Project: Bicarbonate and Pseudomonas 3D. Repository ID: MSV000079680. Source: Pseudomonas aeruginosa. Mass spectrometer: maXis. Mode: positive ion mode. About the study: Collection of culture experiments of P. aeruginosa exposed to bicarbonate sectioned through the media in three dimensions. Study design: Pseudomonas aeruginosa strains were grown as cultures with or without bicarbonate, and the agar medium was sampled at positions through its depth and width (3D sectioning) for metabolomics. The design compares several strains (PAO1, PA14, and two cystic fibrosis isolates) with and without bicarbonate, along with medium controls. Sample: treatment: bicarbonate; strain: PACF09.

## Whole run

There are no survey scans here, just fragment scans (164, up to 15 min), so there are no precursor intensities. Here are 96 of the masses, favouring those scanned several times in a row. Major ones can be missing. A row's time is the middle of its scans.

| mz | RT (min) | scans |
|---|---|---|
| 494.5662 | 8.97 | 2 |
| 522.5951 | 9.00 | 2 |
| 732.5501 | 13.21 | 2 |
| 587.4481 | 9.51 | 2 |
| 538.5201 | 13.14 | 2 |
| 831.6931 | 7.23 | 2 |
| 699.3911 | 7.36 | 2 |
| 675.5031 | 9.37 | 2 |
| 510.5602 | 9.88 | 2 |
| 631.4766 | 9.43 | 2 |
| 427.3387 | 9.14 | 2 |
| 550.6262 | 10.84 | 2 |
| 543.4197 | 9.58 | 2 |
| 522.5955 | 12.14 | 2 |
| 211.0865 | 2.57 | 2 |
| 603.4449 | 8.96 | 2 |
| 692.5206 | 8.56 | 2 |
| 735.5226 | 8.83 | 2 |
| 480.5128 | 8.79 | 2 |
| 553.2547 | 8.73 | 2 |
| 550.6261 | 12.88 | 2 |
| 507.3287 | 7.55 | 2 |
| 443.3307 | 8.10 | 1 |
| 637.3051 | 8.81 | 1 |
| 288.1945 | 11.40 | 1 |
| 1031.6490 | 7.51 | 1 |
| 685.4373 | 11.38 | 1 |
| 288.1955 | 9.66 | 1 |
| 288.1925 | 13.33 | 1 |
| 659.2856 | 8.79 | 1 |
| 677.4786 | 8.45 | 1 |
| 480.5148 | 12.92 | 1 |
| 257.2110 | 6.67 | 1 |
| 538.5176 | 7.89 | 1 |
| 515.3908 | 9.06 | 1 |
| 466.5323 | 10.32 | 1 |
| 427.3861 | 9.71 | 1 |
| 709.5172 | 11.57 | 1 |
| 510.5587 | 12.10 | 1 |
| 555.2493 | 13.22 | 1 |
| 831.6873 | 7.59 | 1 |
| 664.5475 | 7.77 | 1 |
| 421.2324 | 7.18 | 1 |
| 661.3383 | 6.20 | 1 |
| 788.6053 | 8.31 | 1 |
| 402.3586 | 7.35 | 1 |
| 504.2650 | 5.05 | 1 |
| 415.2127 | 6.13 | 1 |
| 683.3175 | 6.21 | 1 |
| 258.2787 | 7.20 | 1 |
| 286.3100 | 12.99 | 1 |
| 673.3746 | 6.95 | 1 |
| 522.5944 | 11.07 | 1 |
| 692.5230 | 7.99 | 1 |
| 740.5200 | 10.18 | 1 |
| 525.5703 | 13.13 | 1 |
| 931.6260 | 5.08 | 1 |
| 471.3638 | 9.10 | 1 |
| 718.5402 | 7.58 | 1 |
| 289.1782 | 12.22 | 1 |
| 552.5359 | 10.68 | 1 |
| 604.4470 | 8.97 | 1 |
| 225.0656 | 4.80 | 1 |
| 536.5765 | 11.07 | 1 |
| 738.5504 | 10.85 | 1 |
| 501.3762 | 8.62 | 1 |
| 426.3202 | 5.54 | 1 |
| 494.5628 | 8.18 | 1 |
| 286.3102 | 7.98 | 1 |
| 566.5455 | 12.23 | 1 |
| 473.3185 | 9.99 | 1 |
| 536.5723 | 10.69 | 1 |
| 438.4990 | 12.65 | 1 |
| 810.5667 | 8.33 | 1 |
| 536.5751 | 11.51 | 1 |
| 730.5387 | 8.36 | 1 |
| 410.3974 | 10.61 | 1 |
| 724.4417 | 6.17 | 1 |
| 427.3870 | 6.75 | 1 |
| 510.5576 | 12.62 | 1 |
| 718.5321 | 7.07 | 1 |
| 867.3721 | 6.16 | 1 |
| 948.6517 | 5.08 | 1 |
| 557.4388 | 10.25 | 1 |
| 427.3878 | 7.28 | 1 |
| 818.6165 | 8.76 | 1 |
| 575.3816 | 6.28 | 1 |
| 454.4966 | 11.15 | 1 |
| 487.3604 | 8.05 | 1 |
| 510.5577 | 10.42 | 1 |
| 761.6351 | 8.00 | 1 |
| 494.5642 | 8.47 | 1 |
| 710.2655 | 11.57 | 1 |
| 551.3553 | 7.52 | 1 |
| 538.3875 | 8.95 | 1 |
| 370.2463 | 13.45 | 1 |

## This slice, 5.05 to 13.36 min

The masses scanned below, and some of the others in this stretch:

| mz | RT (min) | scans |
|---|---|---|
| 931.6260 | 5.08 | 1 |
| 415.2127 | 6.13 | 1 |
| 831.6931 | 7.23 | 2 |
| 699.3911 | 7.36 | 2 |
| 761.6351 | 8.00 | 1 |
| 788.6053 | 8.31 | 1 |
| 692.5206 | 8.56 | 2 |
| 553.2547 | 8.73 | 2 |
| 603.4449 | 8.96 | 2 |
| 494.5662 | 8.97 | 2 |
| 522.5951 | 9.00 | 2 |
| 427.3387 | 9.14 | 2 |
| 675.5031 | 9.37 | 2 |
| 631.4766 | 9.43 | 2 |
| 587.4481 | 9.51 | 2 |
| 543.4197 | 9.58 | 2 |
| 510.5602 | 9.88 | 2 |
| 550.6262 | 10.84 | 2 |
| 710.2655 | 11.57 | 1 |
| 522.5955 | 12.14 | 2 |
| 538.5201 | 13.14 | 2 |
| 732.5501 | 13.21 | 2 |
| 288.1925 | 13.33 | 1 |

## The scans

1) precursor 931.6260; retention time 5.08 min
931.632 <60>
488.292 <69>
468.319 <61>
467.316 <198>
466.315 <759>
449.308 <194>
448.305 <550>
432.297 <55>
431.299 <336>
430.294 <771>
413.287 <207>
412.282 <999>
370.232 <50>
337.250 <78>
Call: The ion is C52H87N2O12+.
Assigned peaks: 931.632: precursor; 488.292: C35H38NO+; 466.315: C26H44NO6+; 448.305: C26H42NO5+; 430.294: C26H40NO4+; 412.282: C26H38NO3+

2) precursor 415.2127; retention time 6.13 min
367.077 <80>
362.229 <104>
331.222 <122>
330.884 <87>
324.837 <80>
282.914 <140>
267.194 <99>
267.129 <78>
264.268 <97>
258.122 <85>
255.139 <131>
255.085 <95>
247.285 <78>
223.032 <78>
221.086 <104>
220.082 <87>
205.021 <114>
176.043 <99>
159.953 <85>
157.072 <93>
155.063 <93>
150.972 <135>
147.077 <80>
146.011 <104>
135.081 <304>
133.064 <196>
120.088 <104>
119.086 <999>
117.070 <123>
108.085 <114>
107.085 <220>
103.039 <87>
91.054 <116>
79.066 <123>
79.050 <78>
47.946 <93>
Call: The ion is C24H31O6+.
Assigned peaks: 267.194: C16H27O3+; 255.139: C17H19O2+; 255.085: C12H15O6+; 135.081: C9H11O+; 133.064: C9H9O+; 119.086: C9H11+; 117.070: C9H9+; 107.085: C8H11+; 103.039: C4H7O3+; 91.054: C7H7+

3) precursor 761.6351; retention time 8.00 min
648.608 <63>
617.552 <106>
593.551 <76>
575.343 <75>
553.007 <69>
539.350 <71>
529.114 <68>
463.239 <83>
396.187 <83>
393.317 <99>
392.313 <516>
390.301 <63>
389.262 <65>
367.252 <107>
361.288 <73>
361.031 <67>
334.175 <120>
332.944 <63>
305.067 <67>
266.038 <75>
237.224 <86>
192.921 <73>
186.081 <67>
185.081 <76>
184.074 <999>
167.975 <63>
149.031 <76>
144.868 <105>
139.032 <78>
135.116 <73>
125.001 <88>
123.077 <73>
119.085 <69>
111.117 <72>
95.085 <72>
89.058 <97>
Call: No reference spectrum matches. No confident formula. Low-mass fragments fit 119.085 C9H11+, 111.117 C8H15+, 95.085 C7H11+, 89.058 C4H9O2+.

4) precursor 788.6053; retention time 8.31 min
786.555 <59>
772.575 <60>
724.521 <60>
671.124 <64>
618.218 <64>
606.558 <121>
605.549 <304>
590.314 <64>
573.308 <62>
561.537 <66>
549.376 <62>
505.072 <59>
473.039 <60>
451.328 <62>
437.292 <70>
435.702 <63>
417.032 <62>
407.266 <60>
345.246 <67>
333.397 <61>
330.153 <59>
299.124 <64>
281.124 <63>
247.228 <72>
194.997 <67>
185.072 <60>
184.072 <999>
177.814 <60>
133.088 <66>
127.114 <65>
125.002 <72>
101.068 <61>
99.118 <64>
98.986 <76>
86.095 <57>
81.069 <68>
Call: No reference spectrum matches. No confident formula. Low-mass fragments fit 99.118 C7H15+, 86.095 C5H12N+.

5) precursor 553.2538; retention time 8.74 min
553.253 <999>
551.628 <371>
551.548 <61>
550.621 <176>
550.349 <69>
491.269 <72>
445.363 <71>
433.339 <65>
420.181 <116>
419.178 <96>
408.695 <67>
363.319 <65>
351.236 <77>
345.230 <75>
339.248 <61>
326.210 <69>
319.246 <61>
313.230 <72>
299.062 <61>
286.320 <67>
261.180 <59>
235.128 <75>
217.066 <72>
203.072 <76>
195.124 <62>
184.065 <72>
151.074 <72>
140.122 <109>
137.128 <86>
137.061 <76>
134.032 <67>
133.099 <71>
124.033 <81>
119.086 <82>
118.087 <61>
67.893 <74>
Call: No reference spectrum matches. No confident formula. Low-mass fragments fit 119.086 C9H11+, 118.087 C5H12NO2+.

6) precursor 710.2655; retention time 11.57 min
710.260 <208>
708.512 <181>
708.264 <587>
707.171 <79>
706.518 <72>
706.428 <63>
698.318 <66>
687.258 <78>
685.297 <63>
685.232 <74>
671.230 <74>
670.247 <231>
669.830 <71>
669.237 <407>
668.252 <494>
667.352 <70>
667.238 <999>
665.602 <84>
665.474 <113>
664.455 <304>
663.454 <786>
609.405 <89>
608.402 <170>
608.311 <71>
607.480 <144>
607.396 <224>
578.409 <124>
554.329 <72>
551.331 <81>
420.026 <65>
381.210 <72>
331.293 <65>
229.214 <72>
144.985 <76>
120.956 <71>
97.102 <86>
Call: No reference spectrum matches. No confident formula. Neutral losses: C2H2O to 668.252. Low-mass fragments fit 97.102 C7H13+.

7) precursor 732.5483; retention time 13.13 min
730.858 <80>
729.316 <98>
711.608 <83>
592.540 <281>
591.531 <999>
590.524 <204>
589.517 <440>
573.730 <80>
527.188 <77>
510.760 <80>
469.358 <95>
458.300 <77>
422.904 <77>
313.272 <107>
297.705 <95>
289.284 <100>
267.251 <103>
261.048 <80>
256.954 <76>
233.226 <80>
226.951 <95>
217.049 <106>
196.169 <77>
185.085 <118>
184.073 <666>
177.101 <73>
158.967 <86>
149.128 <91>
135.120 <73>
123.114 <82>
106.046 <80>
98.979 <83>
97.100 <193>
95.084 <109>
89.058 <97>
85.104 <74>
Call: Ion formula probably C40H79NO8P+.
Assigned peaks: 592.540: C34H75NO4P+; 591.531: C38H71O4+; 590.524: C34H73NO4P+; 589.517: C38H69O4+; 458.300: C24H45NO5P+; 313.272: C19H37O3+; 233.226: C17H29+; 196.169: C12H22NO+; 184.073: C5H15NO4P+; 95.084: C7H11+

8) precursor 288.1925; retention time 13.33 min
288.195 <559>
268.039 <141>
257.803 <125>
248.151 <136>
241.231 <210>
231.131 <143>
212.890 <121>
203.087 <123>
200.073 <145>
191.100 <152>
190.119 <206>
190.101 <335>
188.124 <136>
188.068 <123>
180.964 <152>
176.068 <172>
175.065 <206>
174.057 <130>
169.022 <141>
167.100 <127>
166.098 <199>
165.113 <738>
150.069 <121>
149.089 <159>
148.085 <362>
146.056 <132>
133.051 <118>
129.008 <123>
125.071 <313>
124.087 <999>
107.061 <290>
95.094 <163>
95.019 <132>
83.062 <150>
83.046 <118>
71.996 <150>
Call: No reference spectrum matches. Candidate ion formulas, none certain: C13H26N3O4+, score 0.20.

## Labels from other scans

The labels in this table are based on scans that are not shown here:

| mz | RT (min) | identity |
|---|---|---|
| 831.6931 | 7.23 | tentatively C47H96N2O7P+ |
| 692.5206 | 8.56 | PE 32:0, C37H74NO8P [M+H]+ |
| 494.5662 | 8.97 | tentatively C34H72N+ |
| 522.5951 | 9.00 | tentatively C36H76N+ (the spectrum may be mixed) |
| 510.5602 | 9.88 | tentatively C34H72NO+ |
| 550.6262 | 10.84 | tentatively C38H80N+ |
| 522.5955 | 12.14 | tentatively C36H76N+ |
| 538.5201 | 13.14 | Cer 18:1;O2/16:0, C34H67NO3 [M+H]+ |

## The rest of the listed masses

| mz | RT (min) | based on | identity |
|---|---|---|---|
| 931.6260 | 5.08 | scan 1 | C52H87N2O12+ |
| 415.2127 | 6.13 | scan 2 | C24H31O6+ |
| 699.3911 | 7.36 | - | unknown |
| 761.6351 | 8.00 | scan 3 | unknown |
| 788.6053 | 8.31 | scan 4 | unknown |
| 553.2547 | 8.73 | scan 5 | unknown |
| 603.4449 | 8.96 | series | probably a PEG-type polymer or detergent, one of a series with steps of C2H4O |
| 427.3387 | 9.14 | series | probably a PEG-type polymer or detergent, one of a series with steps of C2H4O |
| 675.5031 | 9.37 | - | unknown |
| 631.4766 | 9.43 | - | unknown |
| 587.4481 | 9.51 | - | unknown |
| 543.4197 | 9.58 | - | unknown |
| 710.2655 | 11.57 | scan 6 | unknown |
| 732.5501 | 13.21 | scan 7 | tentatively C40H79NO8P+ |
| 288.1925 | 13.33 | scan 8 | unknown |